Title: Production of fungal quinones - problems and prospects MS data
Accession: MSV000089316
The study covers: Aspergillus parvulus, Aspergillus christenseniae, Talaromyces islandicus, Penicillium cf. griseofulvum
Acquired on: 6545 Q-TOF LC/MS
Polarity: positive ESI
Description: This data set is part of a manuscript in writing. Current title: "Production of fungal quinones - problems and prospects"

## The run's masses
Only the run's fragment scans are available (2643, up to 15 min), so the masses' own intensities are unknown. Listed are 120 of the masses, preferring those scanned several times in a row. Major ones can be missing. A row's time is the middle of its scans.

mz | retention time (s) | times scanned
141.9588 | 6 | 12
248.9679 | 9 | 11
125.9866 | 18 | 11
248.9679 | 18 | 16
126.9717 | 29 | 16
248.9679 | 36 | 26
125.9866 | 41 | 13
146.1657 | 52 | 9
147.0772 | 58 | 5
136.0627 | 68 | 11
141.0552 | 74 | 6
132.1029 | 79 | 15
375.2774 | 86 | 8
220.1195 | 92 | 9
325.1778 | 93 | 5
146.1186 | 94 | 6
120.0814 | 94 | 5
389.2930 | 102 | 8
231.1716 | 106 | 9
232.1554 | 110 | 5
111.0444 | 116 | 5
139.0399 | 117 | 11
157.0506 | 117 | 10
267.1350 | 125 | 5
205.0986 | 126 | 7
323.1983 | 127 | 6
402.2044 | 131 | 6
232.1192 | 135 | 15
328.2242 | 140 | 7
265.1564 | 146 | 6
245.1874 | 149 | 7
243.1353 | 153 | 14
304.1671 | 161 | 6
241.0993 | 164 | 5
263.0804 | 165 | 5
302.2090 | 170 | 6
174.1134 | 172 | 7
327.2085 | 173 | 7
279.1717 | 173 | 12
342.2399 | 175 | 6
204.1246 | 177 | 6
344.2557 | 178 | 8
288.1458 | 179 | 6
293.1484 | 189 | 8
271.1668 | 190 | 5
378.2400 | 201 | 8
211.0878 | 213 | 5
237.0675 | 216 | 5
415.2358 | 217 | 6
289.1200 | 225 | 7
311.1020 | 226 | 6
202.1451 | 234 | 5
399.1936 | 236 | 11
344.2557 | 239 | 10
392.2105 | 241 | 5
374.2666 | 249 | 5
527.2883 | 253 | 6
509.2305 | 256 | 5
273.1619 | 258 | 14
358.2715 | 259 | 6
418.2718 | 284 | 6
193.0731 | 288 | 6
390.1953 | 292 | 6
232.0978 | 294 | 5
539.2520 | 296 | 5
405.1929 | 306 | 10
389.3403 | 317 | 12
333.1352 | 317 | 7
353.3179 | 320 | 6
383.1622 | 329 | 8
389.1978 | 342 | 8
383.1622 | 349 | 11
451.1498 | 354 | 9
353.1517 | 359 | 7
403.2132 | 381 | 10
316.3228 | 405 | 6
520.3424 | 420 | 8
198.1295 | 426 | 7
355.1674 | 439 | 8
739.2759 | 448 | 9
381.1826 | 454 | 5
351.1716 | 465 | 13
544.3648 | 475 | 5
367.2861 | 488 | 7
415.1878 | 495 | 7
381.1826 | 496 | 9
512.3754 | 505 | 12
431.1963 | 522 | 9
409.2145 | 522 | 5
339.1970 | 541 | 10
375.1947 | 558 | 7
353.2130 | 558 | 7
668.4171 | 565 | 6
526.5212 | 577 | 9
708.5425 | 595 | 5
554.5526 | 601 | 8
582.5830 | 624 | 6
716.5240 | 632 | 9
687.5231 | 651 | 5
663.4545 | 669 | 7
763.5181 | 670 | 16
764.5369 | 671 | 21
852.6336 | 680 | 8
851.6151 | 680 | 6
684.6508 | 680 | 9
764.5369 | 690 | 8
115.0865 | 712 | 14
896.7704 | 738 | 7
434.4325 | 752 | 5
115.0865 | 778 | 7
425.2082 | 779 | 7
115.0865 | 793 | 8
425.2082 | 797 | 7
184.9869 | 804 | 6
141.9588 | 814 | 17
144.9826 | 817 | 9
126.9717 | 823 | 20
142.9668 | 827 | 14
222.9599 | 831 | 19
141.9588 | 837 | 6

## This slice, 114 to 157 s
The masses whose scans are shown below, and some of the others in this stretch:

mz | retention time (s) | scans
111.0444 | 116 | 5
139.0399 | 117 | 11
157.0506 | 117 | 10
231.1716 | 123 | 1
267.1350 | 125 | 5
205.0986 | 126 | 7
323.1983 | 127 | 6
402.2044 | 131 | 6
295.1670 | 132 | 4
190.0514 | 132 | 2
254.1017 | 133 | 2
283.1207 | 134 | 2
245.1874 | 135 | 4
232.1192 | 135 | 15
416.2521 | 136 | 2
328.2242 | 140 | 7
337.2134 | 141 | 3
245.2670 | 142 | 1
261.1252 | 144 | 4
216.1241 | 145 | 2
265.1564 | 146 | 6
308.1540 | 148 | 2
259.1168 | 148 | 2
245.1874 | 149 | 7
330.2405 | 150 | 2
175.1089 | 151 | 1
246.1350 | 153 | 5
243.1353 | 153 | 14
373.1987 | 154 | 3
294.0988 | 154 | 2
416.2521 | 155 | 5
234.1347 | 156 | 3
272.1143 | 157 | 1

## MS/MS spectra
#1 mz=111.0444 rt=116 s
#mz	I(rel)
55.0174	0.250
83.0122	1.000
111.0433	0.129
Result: Best ion formula, uncertain: C6H7O2+. Estimated probability 0.50.
Peak formulas, by exact mass: 111.0433: precursor; 83.0122: C4H3O2+; 55.0174: C3H3O+

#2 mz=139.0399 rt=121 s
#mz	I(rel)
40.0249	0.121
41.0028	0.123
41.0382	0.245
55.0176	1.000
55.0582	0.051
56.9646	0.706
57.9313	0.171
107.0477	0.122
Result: The ion is C7H7O3+. This scan alone may not settle the call. Estimated probability 0.98.
Peak formulas, by exact mass: 55.0176: C3H3O+; 41.0382: C3H5+; 41.0028: C2HO+
Possible structures for C7H6O3 [M+H]+ (probability): C#CCOC(=O)C=CC=O (in silico), p=11%; none of these, p=89%

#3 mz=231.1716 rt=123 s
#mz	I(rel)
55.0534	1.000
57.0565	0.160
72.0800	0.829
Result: [M+H]+ of C11H22N2O3; a weak lead is Valylleucine, CC(C)CC(NC(=O)C(N)C(C)C)C(=O)O or something close to it. Estimated probability 0.60.
Peak formulas, by exact mass: 72.0800: C4H10N+; 55.0534: C4H7+

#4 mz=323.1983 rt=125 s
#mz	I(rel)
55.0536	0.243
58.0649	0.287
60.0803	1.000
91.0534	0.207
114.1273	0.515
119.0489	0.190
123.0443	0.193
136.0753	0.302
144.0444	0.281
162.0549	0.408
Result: Best ion formula, uncertain: C17H27N2O4+. Estimated probability 0.54.
Peak formulas, by exact mass: 162.0549: C9H8NO2+; 144.0444: C9H6NO+; 136.0753: C8H10NO+; 123.0443: C7H7O2+; 119.0489: C8H7O+; 114.1273: C7H16N+; 91.0534: C7H7+; 60.0803: C3H10N+; 58.0649: C3H8N+; 55.0536: C4H7+

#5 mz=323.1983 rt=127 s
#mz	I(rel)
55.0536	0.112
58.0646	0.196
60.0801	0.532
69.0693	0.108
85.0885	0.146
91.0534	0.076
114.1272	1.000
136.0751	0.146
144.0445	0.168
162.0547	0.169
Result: Best ion formula, uncertain: C17H27N2O4+. Estimated probability 0.54.
Peak formulas, by exact mass: 162.0547: C9H8NO2+; 144.0445: C9H6NO+; 136.0751: C8H10NO+; 114.1272: C7H16N+; 91.0534: C7H7+; 69.0693: C5H9+; 60.0801: C3H10N+; 58.0646: C3H8N+; 55.0536: C4H7+

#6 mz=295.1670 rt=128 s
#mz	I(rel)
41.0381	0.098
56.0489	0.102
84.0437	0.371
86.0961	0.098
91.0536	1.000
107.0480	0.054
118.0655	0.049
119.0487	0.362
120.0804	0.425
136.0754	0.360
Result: Likely H-Tyr-Leu-OH, CC(C)CC(NC(=O)C(N)Cc1ccc(O)cc1)C(=O)O or a close isomer (C15H22N2O4, [M+H]+). Estimated probability 0.82. Likely class: Carboxylic acids and derivatives.
Peak formulas, by exact mass: 136.0754: C8H10NO+; 120.0804: C8H10N+; 119.0487: C8H7O+; 118.0655: C8H8N+; 107.0480: C7H7O+; 91.0536: C7H7+; 86.0961: C5H12N+; 84.0437: C4H6NO+; 56.0489: C3H6N+; 41.0381: C3H5+
Possible structures for C15H22N2O4 [M+H]+ (probability): H-Tyr-Leu-OH, CC(C)CC(NC(=O)C(N)Cc1ccc(O)cc1)C(=O)O, p=36%; none of these, p=64%

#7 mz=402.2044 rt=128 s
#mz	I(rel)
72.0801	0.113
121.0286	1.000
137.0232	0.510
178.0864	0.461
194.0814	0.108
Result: Best ion formula, uncertain: C21H28N3O5+. Estimated probability 0.70. Likely class: Benzene and substituted derivatives.
Peak formulas, by exact mass: 194.0814: C10H12NO3+; 178.0864: C10H12NO2+; 137.0232: C7H5O3+; 121.0286: C7H5O2+; 72.0801: C4H10N+

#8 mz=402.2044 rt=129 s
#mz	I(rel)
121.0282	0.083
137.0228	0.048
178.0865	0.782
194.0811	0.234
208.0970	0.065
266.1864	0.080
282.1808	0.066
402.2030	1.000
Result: Best ion formula, uncertain: C21H28N3O5+. Estimated probability 0.70. Likely class: Benzene and substituted derivatives.
Peak formulas, by exact mass: 402.2030: precursor; 282.1808: C14H24N3O3+; 266.1864: C14H24N3O2+; 208.0970: C11H14NO3+; 194.0811: C10H12NO3+; 178.0865: C10H12NO2+; 137.0228: C7H5O3+; 121.0282: C7H5O2+

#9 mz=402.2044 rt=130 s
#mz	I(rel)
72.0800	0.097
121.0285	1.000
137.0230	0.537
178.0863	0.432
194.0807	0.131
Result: Best ion formula, uncertain: C21H28N3O5+. Estimated probability 0.70. Likely class: Benzene and substituted derivatives.
Peak formulas, by exact mass: 194.0807: C10H12NO3+; 178.0863: C10H12NO2+; 137.0230: C7H5O3+; 121.0285: C7H5O2+; 72.0800: C4H10N+

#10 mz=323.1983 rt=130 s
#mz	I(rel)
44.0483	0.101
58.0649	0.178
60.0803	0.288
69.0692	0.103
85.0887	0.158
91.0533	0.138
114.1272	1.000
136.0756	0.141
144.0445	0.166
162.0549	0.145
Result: Best ion formula, uncertain: C17H27N2O4+. Estimated probability 0.54.
Peak formulas, by exact mass: 162.0549: C9H8NO2+; 144.0445: C9H6NO+; 136.0756: C8H10NO+; 114.1272: C7H16N+; 91.0533: C7H7+; 69.0692: C5H9+; 60.0803: C3H10N+; 58.0649: C3H8N+; 44.0483: C2H6N+

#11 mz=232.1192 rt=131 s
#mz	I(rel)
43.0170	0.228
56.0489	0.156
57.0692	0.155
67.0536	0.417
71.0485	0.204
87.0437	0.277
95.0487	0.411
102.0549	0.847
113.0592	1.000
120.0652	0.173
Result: Ion C10H18NO5+, likely [M+H]+ of C10H17NO5; structure open. Estimated probability 0.90.
Peak formulas, by exact mass: 120.0652: C4H10NO3+; 113.0592: C6H9O2+; 102.0549: C4H8NO2+; 95.0487: C6H7O+; 87.0437: C4H7O2+; 71.0485: C4H7O+; 67.0536: C5H7+; 57.0692: C4H9+; 56.0489: C3H6N+; 43.0170: C2H3O+
Possible structures for C10H17NO5 [M+H]+ (probability): CC(=CC(=O)N(O)CCCC(=O)O)CCO (in silico), p=18%; none of these, p=82%

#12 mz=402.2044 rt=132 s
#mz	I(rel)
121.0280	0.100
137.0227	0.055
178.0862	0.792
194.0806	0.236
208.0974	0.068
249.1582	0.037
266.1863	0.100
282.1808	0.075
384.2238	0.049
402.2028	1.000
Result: Best ion formula, uncertain: C21H28N3O5+. Estimated probability 0.70. Likely class: Benzene and substituted derivatives.
Peak formulas, by exact mass: 402.2028: precursor; 282.1808: C14H24N3O3+; 266.1863: C14H24N3O2+; 249.1582: C14H21N2O2+; 208.0974: C11H14NO3+; 194.0806: C10H12NO3+; 178.0862: C10H12NO2+; 137.0227: C7H5O3+; 121.0280: C7H5O2+

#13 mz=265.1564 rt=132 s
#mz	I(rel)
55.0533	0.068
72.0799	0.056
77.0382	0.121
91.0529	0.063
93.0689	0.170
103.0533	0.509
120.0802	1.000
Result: Likely Phenylalanylvaline, CC(C)C(NC(=O)C(N)Cc1ccccc1)C(=O)O or a close isomer (C14H20N2O3, [M+H]+). Estimated probability 0.83. Likely class: Carboxylic acids and derivatives.
Peak formulas, by exact mass: 120.0802: C8H10N+; 103.0533: C8H7+; 93.0689: C7H9+; 91.0529: C7H7+; 77.0382: C6H5+; 72.0799: C4H10N+; 55.0533: C4H7+
Possible structures for C14H20N2O3 [M+H]+ (probability): Phenylalanylvaline, CC(C)C(NC(=O)C(N)Cc1ccccc1)C(=O)O, p=38%; none of these, p=62%

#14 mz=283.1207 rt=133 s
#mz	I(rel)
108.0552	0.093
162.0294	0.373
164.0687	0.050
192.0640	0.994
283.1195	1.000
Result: Best ion formula, uncertain: C15H15N4O2+. Estimated probability 0.55.
Peak formulas, by exact mass: 283.1195: precursor; 192.0640: C8H8N4O2+•; 162.0294: C7H4N3O2+; 108.0552: C5H6N3+
Possible structures for C15H14N4O2 [M+H]+ (probability): 3-benzyl-1-pyrimidin-5-ylpiperazine-2,5-dione, O=C1CN(c2cncnc2)C(=O)C(Cc2ccccc2)N1, p=14%; O=C1NC(Cc2ccccc2)C(=O)NC1=Cc1cnc[nH]1, p=6%; none of these, p=80%

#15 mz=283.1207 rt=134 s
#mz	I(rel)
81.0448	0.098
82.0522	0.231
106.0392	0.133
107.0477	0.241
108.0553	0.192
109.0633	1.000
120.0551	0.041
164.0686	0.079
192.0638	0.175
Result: Candidate ion formulas, none certain: C15H15N4O2+ 0.67. Top candidate: [M+H]+ of C15H14N4O2. Assuming C15H15N4O2+: peaks explained: 120.0551 C6H6N3+, 108.0553 C5H6N3+, 106.0392 C5H4N3+, 81.0448 C4H5N2+. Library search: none.

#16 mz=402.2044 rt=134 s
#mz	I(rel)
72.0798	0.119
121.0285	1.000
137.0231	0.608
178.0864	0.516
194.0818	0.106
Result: Best ion formula, uncertain: C21H28N3O5+. Estimated probability 0.70.
Peak formulas, by exact mass: 194.0818: C10H12NO3+; 178.0864: C10H12NO2+; 137.0231: C7H5O3+; 121.0285: C7H5O2+; 72.0798: C4H10N+

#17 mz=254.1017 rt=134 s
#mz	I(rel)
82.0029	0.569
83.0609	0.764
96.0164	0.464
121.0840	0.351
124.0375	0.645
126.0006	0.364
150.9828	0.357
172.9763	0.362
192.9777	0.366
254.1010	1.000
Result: Appears at about the same time as scan 11, and together they fit one molecule, C10H17NO5, as [M+H]+ there and [M+Na]+ here. That would make the ion C10H17NNaO5+.

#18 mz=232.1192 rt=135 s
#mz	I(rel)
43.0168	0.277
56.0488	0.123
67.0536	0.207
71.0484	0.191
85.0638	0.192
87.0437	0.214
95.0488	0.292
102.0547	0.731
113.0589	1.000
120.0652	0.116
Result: Ion C10H18NO5+, likely [M+H]+ of C10H17NO5; structure open. Estimated probability 0.90.
Peak formulas, by exact mass: 120.0652: C4H10NO3+; 113.0589: C6H9O2+; 102.0547: C4H8NO2+; 95.0488: C6H7O+; 87.0437: C4H7O2+; 85.0638: C5H9O+; 71.0484: C4H7O+; 67.0536: C5H7+; 56.0488: C3H6N+; 43.0168: C2H3O+
Possible structures for C10H17NO5 [M+H]+ (probability): CC(=CC(=O)N(O)CCCC(=O)O)CCO (in silico), p=18%; none of these, p=82%

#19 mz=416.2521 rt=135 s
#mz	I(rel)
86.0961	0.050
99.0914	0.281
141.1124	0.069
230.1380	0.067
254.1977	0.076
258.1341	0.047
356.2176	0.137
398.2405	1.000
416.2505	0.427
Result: Low-mass fragments fit 99.0914 C5H11N2+. Candidate ion formulas, none certain: C18H34N5O6+ 0.39. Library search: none.

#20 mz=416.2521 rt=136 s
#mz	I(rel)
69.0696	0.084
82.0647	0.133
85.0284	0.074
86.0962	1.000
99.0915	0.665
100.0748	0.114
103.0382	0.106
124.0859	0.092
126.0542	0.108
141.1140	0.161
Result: Best ion formula, uncertain: C18H34N5O6+. The call may need more than this one scan. Estimated probability 0.54.
Peak formulas, by exact mass: 141.1140: C6H13N4+; 126.0542: C6H8NO2+; 124.0859: C6H10N3+; 103.0382: C4H7O3+; 100.0748: C5H10NO+; 99.0915: C5H11N2+; 86.0962: C5H12N+; 85.0284: C4H5O2+; 82.0647: C5H8N+; 69.0696: C5H9+

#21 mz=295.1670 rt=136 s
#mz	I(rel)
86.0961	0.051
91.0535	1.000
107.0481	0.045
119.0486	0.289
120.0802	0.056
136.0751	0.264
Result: Likely H-Tyr-Leu-OH, CC(C)CC(NC(=O)C(N)Cc1ccc(O)cc1)C(=O)O or a close isomer (C15H22N2O4, [M+H]+). Estimated probability 0.85.
Peak formulas, by exact mass: 136.0751: C8H10NO+; 120.0802: C8H10N+; 119.0486: C8H7O+; 107.0481: C7H7O+; 91.0535: C7H7+; 86.0961: C5H12N+
Possible structures for C15H22N2O4 [M+H]+ (probability): H-Tyr-Leu-OH, CC(C)CC(NC(=O)C(N)Cc1ccc(O)cc1)C(=O)O, p=37%; none of these, p=63%

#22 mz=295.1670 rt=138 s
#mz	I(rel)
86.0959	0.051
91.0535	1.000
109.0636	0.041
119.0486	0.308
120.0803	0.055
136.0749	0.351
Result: Likely H-Tyr-Leu-OH, CC(C)CC(NC(=O)C(N)Cc1ccc(O)cc1)C(=O)O or a close isomer (C15H22N2O4, [M+H]+). Estimated probability 0.84. Likely class: Carboxylic acids and derivatives.
Peak formulas, by exact mass: 136.0749: C8H10NO+; 120.0803: C8H10N+; 119.0486: C8H7O+; 109.0636: C7H9O+; 91.0535: C7H7+; 86.0959: C5H12N+
Possible structures for C15H22N2O4 [M+H]+ (probability): H-Tyr-Leu-OH, CC(C)CC(NC(=O)C(N)Cc1ccc(O)cc1)C(=O)O, p=37%; none of these, p=63%

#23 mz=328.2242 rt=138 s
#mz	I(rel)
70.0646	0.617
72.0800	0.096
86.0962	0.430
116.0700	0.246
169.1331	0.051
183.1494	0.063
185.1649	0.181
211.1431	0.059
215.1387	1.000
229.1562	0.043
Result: Ion C16H30N3O4+, likely [M+H]+ of C16H29N3O4; structure open. Estimated probability 0.99.
Peak formulas, by exact mass: 215.1387: C10H19N2O3+; 211.1431: C11H19N2O2+; 185.1649: C10H21N2O+; 183.1494: C10H19N2O+; 169.1331: C9H17N2O+; 116.0700: C5H10NO2+; 86.0962: C5H12N+; 72.0800: C4H10N+; 70.0646: C4H8N+
Possible structures for C16H29N3O4 [M+H]+ (probability): Ile-Pro-Val, CCC(C)C(N)C(=O)N1CCCC1C(=O)NC(C(=O)O)C(C)C, p=28%; Leu-Pro-Val, CC(C)CC(N)C(=O)N1CCCC1C(=O)NC(C(=O)O)C(C)C, p=10%; CCC(C)C(NC(=O)C1CCCN1C(=O)C(N)C(C)C)C(=O)O, p=3%; none of these, p=59%

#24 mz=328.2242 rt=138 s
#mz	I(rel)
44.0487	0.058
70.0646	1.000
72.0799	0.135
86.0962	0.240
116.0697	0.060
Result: Ion C16H30N3O4+, likely [M+H]+ of C16H29N3O4; structure open. This scan alone may not settle the call. Estimated probability 0.89.
Peak formulas, by exact mass: 116.0697: C5H10NO2+; 86.0962: C5H12N+; 72.0799: C4H10N+; 70.0646: C4H8N+; 44.0487: C2H6N+
Possible structures for C16H29N3O4 [M+H]+ (probability): Leu-Pro-Val, CC(C)CC(N)C(=O)N1CCCC1C(=O)NC(C(=O)O)C(C)C, p=22%; Ile-Pro-Val, CCC(C)C(N)C(=O)N1CCCC1C(=O)NC(C(=O)O)C(C)C, p=18%; none of these, p=60%

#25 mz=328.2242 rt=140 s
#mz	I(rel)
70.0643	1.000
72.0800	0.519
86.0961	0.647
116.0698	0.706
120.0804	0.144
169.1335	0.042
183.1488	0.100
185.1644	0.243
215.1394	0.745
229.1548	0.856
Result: Ion C16H30N3O4+, likely [M+H]+ of C16H29N3O4; structure open. Estimated probability 0.98.
Peak formulas, by exact mass: 229.1548: C11H21N2O3+; 215.1394: C10H19N2O3+; 185.1644: C10H21N2O+; 183.1488: C10H19N2O+; 169.1335: C9H17N2O+; 120.0804: C8H10N+; 116.0698: C5H10NO2+; 86.0961: C5H12N+; 72.0800: C4H10N+; 70.0643: C4H8N+
Possible structures for C16H29N3O4 [M+H]+ (probability): Ile-Val-Pro, CCC(C)C(N)C(=O)NC(C(=O)N1CCCC1C(=O)O)C(C)C, p=14%; Leu-Val-Pro, CC(C)CC(N)C(=O)NC(C(=O)N1CCCC1C(=O)O)C(C)C, p=6%; Val-Ile-Pro, CCC(C)C(NC(=O)C(N)C(C)C)C(=O)N1CCCC1C(=O)O, p=6%; none of these, p=74%

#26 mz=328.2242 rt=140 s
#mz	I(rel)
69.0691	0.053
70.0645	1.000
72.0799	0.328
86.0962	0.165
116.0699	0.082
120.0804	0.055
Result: Ion C16H30N3O4+, likely [M+H]+ of C16H29N3O4; structure open. This scan alone may not settle the call. Estimated probability 0.86.
Peak formulas, by exact mass: 120.0804: C8H10N+; 116.0699: C5H10NO2+; 86.0962: C5H12N+; 72.0799: C4H10N+; 70.0645: C4H8N+; 69.0691: C5H9+
Possible structures for C16H29N3O4 [M+H]+ (probability): Leu-Pro-Val, CC(C)CC(N)C(=O)N1CCCC1C(=O)NC(C(=O)O)C(C)C, p=22%; Ile-Pro-Val, CCC(C)C(N)C(=O)N1CCCC1C(=O)NC(C(=O)O)C(C)C, p=18%; none of these, p=60%

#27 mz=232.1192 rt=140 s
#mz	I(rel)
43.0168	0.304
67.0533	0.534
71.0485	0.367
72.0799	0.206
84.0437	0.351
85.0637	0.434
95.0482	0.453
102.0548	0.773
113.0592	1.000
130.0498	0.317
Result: Ion C10H18NO5+, likely [M+H]+ of C10H17NO5; structure open. Estimated probability 0.86.
Peak formulas, by exact mass: 130.0498: C5H8NO3+; 113.0592: C6H9O2+; 102.0548: C4H8NO2+; 95.0482: C6H7O+; 85.0637: C5H9O+; 84.0437: C4H6NO+; 72.0799: C4H10N+; 71.0485: C4H7O+; 67.0533: C5H7+; 43.0168: C2H3O+
Possible structures for C10H17NO5 [M+H]+ (probability): CC(=CC(=O)N(O)CCCC(=O)O)CCO (in silico), p=18%; none of these, p=82%

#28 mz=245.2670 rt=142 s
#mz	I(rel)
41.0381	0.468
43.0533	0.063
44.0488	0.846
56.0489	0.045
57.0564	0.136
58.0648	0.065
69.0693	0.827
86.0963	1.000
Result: Low-mass fragments fit 44.0488 C2H6N+, 43.0533 C3H7+, 41.0381 C3H5+. No formula scored well. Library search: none.

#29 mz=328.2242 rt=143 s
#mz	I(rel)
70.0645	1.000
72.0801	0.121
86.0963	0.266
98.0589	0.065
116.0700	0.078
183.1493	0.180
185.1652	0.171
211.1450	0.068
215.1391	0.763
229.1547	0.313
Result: Ion C16H30N3O4+, likely [M+H]+ of C16H29N3O4; structure open. Estimated probability 0.99.
Peak formulas, by exact mass: 229.1547: C11H21N2O3+; 215.1391: C10H19N2O3+; 211.1450: C11H19N2O2+; 185.1652: C10H21N2O+; 183.1493: C10H19N2O+; 116.0700: C5H10NO2+; 98.0589: C5H8NO+; 86.0963: C5H12N+; 72.0801: C4H10N+; 70.0645: C4H8N+
Possible structures for C16H29N3O4 [M+H]+ (probability): Ile-Pro-Val, CCC(C)C(N)C(=O)N1CCCC1C(=O)NC(C(=O)O)C(C)C, p=28%; Leu-Pro-Val, CC(C)CC(N)C(=O)N1CCCC1C(=O)NC(C(=O)O)C(C)C, p=10%; CCC(C)C(NC(=O)C1CCCN1C(=O)C(N)C(C)C)C(=O)O, p=3%; none of these, p=59%

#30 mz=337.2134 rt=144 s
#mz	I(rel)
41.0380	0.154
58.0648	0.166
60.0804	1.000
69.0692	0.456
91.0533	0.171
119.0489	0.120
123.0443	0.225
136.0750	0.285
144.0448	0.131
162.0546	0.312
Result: Best ion formula, uncertain: C18H29N2O4+. Estimated probability 0.66.
Peak formulas, by exact mass: 162.0546: C9H8NO2+; 144.0448: C9H6NO+; 136.0750: C8H10NO+; 123.0443: C7H7O2+; 119.0489: C8H7O+; 91.0533: C7H7+; 69.0692: C5H9+; 60.0804: C3H10N+; 58.0648: C3H8N+; 41.0380: C3H5+

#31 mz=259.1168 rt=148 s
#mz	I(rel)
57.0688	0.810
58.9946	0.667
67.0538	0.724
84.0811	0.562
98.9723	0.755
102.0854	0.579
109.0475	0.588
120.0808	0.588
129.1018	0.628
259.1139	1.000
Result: Low-mass fragments fit 120.0808 C8H10N+, 84.0811 C5H10N+, 67.0538 C5H7+, 57.0688 C4H9+. No formula scored well. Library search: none.

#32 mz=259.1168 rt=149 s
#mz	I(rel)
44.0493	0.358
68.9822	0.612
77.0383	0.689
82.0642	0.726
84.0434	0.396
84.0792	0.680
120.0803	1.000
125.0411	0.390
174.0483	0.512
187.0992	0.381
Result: Low-mass fragments fit 120.0803 C8H10N+, 77.0383 C6H5+, 44.0493 C2H6N+. No formula scored well. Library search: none.

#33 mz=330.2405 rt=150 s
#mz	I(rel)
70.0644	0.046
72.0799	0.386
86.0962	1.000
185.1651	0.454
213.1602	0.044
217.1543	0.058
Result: Ion C16H32N3O4+, likely [M+H]+ of C16H31N3O4; structure open. Estimated probability 0.99.
Peak formulas, by exact mass: 217.1543: C10H21N2O3+; 213.1602: C11H21N2O2+; 185.1651: C10H21N2O+; 86.0962: C5H12N+; 72.0799: C4H10N+; 70.0644: C4H8N+
Possible structures for C16H31N3O4 [M+H]+ (probability): Leu-Val-Val, CC(C)CC(N)C(=O)NC(C(=O)NC(C(=O)O)C(C)C)C(C)C, p=11%; Ile-Val-Val, CCC(C)C(N)C(=O)NC(C(=O)NC(C(=O)O)C(C)C)C(C)C, p=5%; Val-Ile-Val, CCC(C)C(NC(=O)C(N)C(C)C)C(=O)NC(C(=O)O)C(C)C, p=5%; Val-Leu-Val, CC(C)CC(NC(=O)C(N)C(C)C)C(=O)NC(C(=O)O)C(C)C, p=3%; none of these, p=76%

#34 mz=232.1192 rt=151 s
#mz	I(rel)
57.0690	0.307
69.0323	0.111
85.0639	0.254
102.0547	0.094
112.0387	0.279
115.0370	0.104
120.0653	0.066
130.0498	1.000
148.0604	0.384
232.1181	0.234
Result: Ion C10H18NO5+, likely [M+H]+ of C10H17NO5; structure open. Estimated probability 0.86.
Peak formulas, by exact mass: 232.1181: precursor; 148.0604: C5H10NO4+; 130.0498: C5H8NO3+; 120.0653: C4H10NO3+; 112.0387: C5H6NO2+; 102.0547: C4H8NO2+; 85.0639: C5H9O+; 69.0323: C4H5O+; 57.0690: C4H9+

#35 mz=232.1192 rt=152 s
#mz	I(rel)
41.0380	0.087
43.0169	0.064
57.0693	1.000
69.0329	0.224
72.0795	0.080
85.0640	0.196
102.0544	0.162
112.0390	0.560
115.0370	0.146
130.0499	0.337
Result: Ion C10H18NO5+, likely [M+H]+ of C10H17NO5; structure open. Estimated probability 0.83. Likely class: Carboxylic acids and derivatives.
Peak formulas, by exact mass: 130.0499: C5H8NO3+; 112.0390: C5H6NO2+; 102.0544: C4H8NO2+; 85.0640: C5H9O+; 72.0795: C4H10N+; 69.0329: C4H5O+; 57.0693: C4H9+; 43.0169: C2H3O+; 41.0380: C3H5+

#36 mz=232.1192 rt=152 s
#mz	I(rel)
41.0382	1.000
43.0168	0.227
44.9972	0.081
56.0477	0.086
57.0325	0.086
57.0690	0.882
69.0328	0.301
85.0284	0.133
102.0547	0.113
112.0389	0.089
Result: Ion C10H18NO5+, likely [M+H]+ of C10H17NO5; structure open. Estimated probability 0.87.
Peak formulas, by exact mass: 112.0389: C5H6NO2+; 102.0547: C4H8NO2+; 85.0284: C4H5O2+; 69.0328: C4H5O+; 57.0690: C4H9+; 57.0325: C3H5O+; 44.9972: CHO2+; 43.0168: C2H3O+; 41.0382: C3H5+

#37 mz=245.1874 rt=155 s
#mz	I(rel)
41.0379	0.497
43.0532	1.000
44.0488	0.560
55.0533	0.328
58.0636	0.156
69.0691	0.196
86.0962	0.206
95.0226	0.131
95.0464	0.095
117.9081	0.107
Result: [M+H]+ of C12H24N2O3; a weak lead is Leucylleucine, CC(C)CC(N)C(=O)NC(CC(C)C)C(=O)O or something close to it. Estimated probability 0.65. Likely class: Carboxylic acids and derivatives.
Peak formulas, by exact mass: 95.0226: C4H3N2O+; 86.0962: C5H12N+; 69.0691: C5H9+; 55.0533: C4H7+; 44.0488: C2H6N+; 43.0532: C3H7+; 41.0379: C3H5+

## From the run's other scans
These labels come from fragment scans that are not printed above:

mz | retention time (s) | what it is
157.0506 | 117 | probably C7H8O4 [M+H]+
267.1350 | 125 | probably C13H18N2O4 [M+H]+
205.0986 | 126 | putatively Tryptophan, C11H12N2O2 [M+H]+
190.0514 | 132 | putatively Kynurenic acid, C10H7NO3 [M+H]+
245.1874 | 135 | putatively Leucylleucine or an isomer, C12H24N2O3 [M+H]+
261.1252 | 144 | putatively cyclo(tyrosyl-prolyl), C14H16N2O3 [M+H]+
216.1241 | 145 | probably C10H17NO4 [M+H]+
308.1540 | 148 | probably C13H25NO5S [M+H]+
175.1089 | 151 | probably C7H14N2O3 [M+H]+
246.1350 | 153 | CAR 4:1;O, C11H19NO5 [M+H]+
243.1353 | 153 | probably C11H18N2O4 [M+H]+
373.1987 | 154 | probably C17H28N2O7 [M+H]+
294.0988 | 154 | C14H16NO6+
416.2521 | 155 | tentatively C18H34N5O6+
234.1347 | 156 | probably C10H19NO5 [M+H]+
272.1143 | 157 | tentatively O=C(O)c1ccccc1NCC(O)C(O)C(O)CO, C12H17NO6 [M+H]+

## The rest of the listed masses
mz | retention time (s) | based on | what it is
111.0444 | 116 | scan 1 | tentatively C6H7O2+
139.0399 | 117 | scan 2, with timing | probably [M+H-H2O]+ of the molecule that gives 157.0506 (C7H8O4)
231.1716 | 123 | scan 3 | tentatively Valylleucine or an isomer, C11H22N2O3 [M+H]+
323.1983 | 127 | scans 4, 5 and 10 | tentatively C17H27N2O4+
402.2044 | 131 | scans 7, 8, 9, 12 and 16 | tentatively C21H28N3O5+
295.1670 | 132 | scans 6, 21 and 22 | likely H-Tyr-Leu-OH or an isomer, C15H22N2O4 [M+H]+
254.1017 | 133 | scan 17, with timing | probably [M+Na]+ of the molecule that gives 232.1192 (C10H17NO5)
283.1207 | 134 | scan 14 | tentatively C15H15N4O2+
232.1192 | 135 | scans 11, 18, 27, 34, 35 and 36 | probably C10H17NO5 [M+H]+
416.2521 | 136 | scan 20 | tentatively C18H34N5O6+
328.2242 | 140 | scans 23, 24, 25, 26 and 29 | probably C16H29N3O4 [M+H]+
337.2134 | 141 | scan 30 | tentatively C18H29N2O4+
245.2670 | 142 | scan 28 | unlabelled
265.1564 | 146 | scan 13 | likely Phenylalanylvaline or an isomer, C14H20N2O3 [M+H]+
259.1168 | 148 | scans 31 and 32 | unlabelled
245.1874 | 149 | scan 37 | tentatively Leucylleucine or an isomer, C12H24N2O3 [M+H]+
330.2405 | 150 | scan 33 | probably C16H31N3O4 [M+H]+

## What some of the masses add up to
- At 117 s, 2 masses probably come from one molecule, C7H8O4: 157.0506 [M+H]+ and 139.0399 [M+H-H2O]+.
- At 135 s, 2 masses probably come from one molecule, C10H17NO5: 232.1192 [M+H]+ and 254.1017 [M+Na]+.